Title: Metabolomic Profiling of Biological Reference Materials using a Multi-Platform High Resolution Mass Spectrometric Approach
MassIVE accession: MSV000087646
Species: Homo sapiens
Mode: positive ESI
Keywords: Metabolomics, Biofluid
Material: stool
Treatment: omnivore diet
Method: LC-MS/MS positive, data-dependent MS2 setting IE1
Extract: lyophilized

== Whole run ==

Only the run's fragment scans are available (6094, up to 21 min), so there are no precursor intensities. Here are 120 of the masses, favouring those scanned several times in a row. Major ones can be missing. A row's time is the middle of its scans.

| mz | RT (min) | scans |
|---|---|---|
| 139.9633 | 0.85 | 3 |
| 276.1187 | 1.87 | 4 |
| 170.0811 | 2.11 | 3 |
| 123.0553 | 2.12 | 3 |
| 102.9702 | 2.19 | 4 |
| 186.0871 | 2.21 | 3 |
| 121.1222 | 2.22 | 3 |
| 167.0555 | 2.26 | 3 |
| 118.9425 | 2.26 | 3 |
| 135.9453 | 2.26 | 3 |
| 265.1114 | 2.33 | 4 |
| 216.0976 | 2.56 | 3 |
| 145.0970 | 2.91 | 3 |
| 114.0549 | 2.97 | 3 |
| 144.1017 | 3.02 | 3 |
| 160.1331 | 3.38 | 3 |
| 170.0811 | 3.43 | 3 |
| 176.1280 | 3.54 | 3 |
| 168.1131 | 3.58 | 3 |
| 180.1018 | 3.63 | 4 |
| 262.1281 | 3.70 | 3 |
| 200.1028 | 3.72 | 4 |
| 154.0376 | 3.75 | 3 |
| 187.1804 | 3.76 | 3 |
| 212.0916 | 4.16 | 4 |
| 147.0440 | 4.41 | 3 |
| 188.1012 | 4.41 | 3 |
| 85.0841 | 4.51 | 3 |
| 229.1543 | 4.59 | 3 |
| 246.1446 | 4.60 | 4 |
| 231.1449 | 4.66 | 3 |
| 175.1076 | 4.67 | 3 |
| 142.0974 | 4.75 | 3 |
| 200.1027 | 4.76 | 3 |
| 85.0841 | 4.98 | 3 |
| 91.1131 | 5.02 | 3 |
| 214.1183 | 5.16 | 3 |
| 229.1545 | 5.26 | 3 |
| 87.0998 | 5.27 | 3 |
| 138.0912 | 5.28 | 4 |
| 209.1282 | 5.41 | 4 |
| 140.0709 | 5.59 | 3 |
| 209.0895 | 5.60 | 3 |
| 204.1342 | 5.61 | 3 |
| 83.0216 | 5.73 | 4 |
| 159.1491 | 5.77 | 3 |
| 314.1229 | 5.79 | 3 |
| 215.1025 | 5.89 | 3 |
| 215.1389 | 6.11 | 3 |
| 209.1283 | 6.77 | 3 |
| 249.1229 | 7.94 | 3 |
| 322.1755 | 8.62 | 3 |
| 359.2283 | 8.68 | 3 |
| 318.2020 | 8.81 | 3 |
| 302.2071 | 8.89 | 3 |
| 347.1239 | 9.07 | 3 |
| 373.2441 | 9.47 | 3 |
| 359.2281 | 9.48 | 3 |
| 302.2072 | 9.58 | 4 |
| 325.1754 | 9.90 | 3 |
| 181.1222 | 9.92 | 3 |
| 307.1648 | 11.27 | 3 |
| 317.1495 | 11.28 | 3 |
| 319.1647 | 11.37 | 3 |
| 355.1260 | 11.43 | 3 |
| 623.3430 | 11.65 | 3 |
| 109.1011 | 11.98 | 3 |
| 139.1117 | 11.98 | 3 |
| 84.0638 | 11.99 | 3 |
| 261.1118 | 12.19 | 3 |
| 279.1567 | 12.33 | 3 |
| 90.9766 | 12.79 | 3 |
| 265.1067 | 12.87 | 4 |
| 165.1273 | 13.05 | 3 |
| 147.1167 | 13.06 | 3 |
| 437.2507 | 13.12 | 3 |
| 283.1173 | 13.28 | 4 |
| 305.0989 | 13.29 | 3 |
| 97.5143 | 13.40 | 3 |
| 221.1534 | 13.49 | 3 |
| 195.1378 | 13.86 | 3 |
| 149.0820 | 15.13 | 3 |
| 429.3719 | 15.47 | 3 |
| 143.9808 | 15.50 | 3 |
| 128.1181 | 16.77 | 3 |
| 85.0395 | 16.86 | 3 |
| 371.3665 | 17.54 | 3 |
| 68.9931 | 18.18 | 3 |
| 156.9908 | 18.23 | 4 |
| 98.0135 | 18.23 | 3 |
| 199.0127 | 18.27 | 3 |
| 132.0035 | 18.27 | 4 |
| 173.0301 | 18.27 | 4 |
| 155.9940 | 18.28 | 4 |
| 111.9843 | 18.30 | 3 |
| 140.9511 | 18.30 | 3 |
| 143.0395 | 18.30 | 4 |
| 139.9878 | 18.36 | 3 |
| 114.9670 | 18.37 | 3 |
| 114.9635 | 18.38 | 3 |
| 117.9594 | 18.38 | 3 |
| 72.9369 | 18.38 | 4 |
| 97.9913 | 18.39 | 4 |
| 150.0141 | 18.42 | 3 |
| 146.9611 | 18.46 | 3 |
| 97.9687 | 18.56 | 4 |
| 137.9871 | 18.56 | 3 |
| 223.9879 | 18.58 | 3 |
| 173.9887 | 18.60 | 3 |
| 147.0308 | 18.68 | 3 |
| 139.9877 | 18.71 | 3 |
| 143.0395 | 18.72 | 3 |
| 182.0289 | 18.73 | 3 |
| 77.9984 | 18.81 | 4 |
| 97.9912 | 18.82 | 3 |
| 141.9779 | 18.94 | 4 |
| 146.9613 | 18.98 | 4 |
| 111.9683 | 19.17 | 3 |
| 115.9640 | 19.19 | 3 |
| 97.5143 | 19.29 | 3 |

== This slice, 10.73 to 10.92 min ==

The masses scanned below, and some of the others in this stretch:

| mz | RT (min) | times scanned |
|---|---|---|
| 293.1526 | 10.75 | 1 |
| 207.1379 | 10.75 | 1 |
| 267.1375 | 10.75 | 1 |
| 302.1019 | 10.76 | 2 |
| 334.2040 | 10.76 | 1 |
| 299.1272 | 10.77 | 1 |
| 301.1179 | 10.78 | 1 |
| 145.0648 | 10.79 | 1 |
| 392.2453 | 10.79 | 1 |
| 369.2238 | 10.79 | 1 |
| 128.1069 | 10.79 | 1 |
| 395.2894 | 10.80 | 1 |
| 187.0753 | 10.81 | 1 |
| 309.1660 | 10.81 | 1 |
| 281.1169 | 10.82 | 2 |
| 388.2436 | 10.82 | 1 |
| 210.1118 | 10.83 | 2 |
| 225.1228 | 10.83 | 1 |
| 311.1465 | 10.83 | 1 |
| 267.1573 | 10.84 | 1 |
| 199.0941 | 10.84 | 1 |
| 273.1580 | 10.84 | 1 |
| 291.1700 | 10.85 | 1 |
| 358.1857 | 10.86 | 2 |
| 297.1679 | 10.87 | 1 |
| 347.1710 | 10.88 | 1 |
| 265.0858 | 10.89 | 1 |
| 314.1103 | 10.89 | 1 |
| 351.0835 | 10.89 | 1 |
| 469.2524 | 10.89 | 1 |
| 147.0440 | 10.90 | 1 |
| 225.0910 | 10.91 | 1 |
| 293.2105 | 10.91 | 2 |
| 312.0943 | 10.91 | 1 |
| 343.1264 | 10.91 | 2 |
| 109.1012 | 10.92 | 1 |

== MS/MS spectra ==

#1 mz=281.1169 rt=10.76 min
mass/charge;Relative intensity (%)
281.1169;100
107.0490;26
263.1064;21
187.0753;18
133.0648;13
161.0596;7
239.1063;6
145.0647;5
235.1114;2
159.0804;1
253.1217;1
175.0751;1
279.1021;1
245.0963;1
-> Ion formula C18H17O3+; adduct and structure open.
Peak formulas, by exact mass:
- 281.1169 C18H17O3+ precursor
- 263.1064 C18H15O2+ (H2O lost)
- 253.1217 C17H17O2+ (CO lost)
- 239.1063 C16H15O2+ (C2H2O lost)
- 235.1114 C17H15O+ (CH2O2 lost)
- 187.0753 C12H11O2+ (C6H6O lost)
- 175.0751 C11H11O2+
- 161.0596 C10H9O2+
- 159.0804 C11H11O+
- 145.0647 C10H9O+
- 133.0648 C9H9O+
- 107.0490 C7H7O+

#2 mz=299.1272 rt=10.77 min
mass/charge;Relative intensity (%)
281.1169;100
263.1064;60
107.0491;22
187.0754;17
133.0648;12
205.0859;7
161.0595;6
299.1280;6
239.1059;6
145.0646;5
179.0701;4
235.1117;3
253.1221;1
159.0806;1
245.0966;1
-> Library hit: Enterolactone; C18H18O4; [M+H]+; O=C1OCC(Cc2cccc(O)c2)C1Cc1cccc(O)c1.
Peak formulas, by exact mass:
- 299.1280 C18H19O4+ precursor
- 281.1169 C18H17O3+ (H2O lost)
- 263.1064 C18H15O2+ (2 H2O lost)
- 253.1221 C17H17O2+ (CH2O2 lost)
- 239.1059 C16H15O2+ (C2H4O2 lost)
- 235.1117 C17H15O+ (CH2O2 + H2O lost)
- 205.0859 C12H13O3+ (C6H6O lost)
- 187.0754 C12H11O2+
- 179.0701 C10H11O3+
- 161.0595 C10H9O2+
- 159.0806 C11H11O+
- 145.0646 C10H9O+
- 133.0648 C9H9O+
- 107.0491 C7H7O+ (*Cc1cccc(O)c1)

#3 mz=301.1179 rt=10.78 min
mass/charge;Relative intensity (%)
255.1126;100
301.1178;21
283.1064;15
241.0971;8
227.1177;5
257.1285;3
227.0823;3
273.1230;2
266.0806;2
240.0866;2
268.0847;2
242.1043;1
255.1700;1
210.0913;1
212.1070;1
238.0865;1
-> Likely formula C16H16N2O4 ([M+H]+, ion C16H17N2O4+).
Peak formulas, by exact mass:
- 301.1178 C16H17N2O4+ precursor
- 255.1126 C15H15N2O2+ (CH2O2 lost)
- 241.0971 C14H13N2O2+ (C2H4O2 lost)
- 227.1177 C14H15N2O+ (C2H2O3 lost)
Chance of each structure for C16H16N2O4 [M+H]+:
- C=CC1=C(C)C(=CC2=C(C)C(=CCC(=O)O)C(=O)N2)NC1=O (in silico) 5%
- C=CC1=C(C)C(=O)NC1=CC1=C(C)C(=CCC(=O)O)C(=O)N1 (in silico) 5%
- none of these 90%

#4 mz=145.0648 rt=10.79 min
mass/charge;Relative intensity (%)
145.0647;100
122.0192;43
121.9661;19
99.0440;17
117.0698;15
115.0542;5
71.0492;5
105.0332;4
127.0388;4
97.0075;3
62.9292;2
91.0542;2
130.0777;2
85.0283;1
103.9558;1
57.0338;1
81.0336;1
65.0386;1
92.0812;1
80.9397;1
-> Best ion formula, uncertain: C10H9O+.

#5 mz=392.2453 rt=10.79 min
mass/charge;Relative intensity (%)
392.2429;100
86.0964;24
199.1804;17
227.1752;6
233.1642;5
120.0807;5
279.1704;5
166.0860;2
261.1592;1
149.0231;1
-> Ranked ion formulas (unconfirmed): C22H35ClN3O+, score 0.09. Small ions: 120.0807 C8H10N+, 86.0964 C5H12N+.

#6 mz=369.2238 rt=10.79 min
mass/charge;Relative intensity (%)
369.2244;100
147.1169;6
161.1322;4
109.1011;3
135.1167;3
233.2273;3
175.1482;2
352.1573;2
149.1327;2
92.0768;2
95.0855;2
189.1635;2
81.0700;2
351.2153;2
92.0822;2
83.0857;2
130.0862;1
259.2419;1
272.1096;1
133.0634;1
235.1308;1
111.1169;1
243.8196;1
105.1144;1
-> Best ion formula, uncertain: C16H29N6O4+. This spectrum alone may not be enough to confirm it.
Peak formulas, by exact mass:
- 369.2244 C16H29N6O4+ precursor
- 235.1308 C10H15N6O+
- 161.1322 C12H17+
- 149.1327 C11H17+
- 147.1169 C11H15+
- 135.1167 C10H15+
- 133.0634 C7H7N3+•
- 130.0862 C6H12NO2+
- 111.1169 C8H15+
- 109.1011 C8H13+
- 95.0855 C7H11+
- 83.0857 C6H11+
- 81.0700 C6H9+
Chance of each structure for C16H28N6O4 [M+H]+:
- H-arg-pro-pro-oh sulfate salt, NC(N)=NCCCC(N)C(=O)N1CCCC1C(=O)N1CCCC1C(=O)O 47%
- none of these 53%

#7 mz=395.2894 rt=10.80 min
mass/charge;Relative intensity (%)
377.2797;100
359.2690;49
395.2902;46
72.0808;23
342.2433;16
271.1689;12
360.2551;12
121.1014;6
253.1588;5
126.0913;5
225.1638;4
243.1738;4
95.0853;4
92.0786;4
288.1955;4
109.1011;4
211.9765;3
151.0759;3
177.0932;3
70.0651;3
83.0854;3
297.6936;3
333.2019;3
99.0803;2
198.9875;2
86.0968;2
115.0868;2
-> Likely formula C22H38N2O4 ([M+H]+, ion C22H39N2O4+).
Peak formulas, by exact mass:
- 395.2902 C22H39N2O4+ precursor
- 377.2797 C22H37N2O3+ (H2O lost)
- 359.2690 C22H35N2O2+ (2 H2O lost)
- 342.2433 C22H32NO2+ (2 H2O + NH3 lost)
- 126.0913 C7H12NO+
- 121.1014 C9H13+
- 95.0853 C7H11+
- 72.0808 C4H10N+

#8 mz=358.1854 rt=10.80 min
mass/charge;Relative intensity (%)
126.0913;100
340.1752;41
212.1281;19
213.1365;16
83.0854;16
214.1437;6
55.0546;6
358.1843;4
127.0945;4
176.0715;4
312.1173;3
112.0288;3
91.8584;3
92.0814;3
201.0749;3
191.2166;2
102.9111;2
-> Precursor ion composition C17H28NO7+; no structure assigned.
Peak formulas, by exact mass:
- 358.1843 C17H28NO7+ precursor
- 340.1752 C17H26NO6+ (H2O lost)
- 214.1437 C11H20NO3+
- 212.1281 C11H18NO3+
- 176.0715 C10H10NO2+
- 126.0913 C7H12NO+
- 83.0854 C6H11+
- 55.0546 C4H7+

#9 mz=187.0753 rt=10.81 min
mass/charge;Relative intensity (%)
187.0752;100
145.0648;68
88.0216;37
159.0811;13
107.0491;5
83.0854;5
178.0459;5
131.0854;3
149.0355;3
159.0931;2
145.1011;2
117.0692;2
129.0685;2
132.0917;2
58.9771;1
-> Ion formula C12H11O2+; adduct and structure open.
Peak formulas, by exact mass:
- 187.0752 C12H11O2+ precursor
- 159.0811 C11H11O+ (CO lost)
- 145.0648 C10H9O+ (C2H2O lost)
- 131.0854 C10H11+ (C2O2 lost)
- 107.0491 C7H7O+ (C5H4O lost)

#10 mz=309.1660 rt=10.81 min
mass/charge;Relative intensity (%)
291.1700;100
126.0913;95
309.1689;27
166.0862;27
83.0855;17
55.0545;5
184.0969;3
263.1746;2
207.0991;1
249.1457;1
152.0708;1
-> Small ions: 126.0913 C7H12NO+, 83.0855 C6H11+.

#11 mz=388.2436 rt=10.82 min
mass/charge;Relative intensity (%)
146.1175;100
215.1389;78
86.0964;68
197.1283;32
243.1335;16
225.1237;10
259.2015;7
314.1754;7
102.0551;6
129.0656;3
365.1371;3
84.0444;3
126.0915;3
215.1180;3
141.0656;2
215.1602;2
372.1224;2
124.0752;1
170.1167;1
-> Likely formula C18H33N3O6 ([M+H]+, ion C18H34N3O6+).
Peak formulas, by exact mass:
- 259.2015 C13H27N2O3+
- 243.1335 C11H19N2O4+
- 225.1237 C11H17N2O3+
- 215.1389 C10H19N2O3+
- 197.1283 C10H17N2O2+
- 146.1175 C7H16NO2+
- 102.0551 C4H8NO2+
- 86.0964 C5H12N+

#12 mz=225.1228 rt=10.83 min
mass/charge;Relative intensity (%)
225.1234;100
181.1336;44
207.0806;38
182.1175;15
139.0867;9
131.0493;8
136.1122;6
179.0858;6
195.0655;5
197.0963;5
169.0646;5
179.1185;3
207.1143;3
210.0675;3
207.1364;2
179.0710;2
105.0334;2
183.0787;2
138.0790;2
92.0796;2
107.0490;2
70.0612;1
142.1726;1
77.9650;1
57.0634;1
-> Best ion formula, uncertain: C11H17N2O3+. This spectrum alone may not be enough to confirm it.
Peak formulas, by exact mass:
- 225.1234 C11H17N2O3+ precursor
- 182.1175 C10H16NO2+ (HNCO lost)
- 181.1336 C10H17N2O+ (CO2 lost)
- 179.1185 C10H15N2O+ (CH2O2 lost)
- 179.0710 C10H11O3+ (CH6N2 lost)
- 139.0867 C7H11N2O+ (C4H6O2 lost)
- 136.1122 C9H14N+ (C2H3NO3 lost)
- 131.0493 C9H7O+
- 105.0334 C7H5O+

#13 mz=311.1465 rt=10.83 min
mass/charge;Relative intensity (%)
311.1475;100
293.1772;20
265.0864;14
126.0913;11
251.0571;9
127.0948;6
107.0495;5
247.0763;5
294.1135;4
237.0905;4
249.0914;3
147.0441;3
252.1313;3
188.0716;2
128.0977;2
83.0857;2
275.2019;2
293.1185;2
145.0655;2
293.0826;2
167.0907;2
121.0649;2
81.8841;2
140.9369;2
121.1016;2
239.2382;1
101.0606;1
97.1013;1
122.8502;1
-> Small ions: 126.0913 C7H12NO+, 121.1016 C9H13+, 121.0649 C8H9O+, 107.0495 C7H7O+, 97.1013 C7H13+, 83.0857 C6H11+.

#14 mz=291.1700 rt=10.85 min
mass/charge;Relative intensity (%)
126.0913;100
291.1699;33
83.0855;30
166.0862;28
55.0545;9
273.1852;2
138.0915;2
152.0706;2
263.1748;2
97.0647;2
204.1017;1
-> Best ion formula, uncertain: C16H23N2O3+.
Peak formulas, by exact mass:
- 291.1699 C16H23N2O3+ precursor
- 166.0862 C9H12NO2+
- 126.0913 C7H12NO+
- 83.0855 C6H11+
- 55.0545 C4H7+

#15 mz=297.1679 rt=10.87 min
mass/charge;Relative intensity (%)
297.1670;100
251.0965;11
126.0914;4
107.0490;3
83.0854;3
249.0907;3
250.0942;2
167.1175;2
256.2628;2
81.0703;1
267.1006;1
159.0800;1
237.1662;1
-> Small ions: 167.1175 C9H15N2O+, 126.0914 C7H12NO+, 107.0490 C7H7O+, 83.0854 C6H11+, 81.0703 C6H9+.

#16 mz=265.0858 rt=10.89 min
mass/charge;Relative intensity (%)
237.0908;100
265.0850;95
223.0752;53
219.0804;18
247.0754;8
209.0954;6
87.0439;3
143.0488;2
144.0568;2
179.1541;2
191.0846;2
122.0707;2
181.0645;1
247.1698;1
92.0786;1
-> Ion formula C17H13O3+; adduct and structure open.
Peak formulas, by exact mass:
- 265.0850 C17H13O3+ precursor
- 247.0754 C17H11O2+ (H2O lost)
- 237.0908 C16H13O2+ (CO lost)
- 223.0752 C15H11O2+ (C2H2O lost)
- 219.0804 C16H11O+ (CH2O2 lost)
- 209.0954 C15H13O+ (C2O2 lost)

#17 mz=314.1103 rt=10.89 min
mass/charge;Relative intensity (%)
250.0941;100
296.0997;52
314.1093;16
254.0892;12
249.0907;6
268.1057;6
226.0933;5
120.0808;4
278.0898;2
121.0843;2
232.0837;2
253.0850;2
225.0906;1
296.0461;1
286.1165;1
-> Best ion formula, uncertain: C18H17O5+. What was isolated is the M+1 isotope of that ion.

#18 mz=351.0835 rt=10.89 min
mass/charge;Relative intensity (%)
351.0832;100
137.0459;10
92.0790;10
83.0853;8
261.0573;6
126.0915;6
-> Best ion formula, uncertain: C18H16NaO6+. This ion alone may not settle the call.

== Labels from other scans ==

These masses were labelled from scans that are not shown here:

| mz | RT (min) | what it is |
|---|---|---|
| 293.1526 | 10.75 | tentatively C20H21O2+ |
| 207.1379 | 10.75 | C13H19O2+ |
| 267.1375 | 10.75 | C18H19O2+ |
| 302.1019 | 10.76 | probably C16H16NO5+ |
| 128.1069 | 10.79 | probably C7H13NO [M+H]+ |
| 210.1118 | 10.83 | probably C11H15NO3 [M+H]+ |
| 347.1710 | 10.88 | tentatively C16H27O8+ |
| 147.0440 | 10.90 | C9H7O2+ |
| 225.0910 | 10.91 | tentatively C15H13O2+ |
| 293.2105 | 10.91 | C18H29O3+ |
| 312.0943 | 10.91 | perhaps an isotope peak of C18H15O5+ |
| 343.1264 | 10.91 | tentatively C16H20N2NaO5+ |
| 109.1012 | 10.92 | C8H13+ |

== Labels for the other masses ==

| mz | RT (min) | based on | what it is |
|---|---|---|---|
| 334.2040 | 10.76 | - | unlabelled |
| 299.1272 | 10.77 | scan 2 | putatively Enterolactone, C18H18O4 [M+H]+ |
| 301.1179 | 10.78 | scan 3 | probably C16H16N2O4 [M+H]+ |
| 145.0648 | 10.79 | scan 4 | tentatively C10H9O+ |
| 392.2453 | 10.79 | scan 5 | unlabelled |
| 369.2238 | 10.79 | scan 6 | tentatively C16H29N6O4+ |
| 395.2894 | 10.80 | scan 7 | probably C22H38N2O4 [M+H]+ |
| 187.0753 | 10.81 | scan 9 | C12H11O2+ |
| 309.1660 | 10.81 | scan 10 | unlabelled |
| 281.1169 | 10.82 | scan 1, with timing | probably [M+H-H2O]+ of the molecule that gives 299.1272 (putatively Enterolactone) |
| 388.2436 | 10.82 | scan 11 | probably C18H33N3O6 [M+H]+ |
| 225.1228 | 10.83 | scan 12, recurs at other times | tentatively C11H17N2O3+ (perhaps background, or a peak's tail) |
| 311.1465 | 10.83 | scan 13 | unlabelled |
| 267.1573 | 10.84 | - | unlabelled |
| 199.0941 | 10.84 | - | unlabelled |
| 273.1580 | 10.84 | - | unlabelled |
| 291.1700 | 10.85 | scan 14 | tentatively C16H23N2O3+ |
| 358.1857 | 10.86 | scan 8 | C17H28NO7+ |
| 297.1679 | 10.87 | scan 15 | unlabelled |
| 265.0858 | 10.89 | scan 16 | C17H13O3+ |
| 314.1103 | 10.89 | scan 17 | perhaps an isotope peak of C18H17O5+ |
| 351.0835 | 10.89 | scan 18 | tentatively C18H16NaO6+ |
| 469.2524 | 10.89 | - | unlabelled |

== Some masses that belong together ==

- At 10.77 min, 2 masses probably come from one molecule, putatively Enterolactone (C18H18O4): 299.1272 [M+H]+ and 281.1169 [M+H-H2O]+.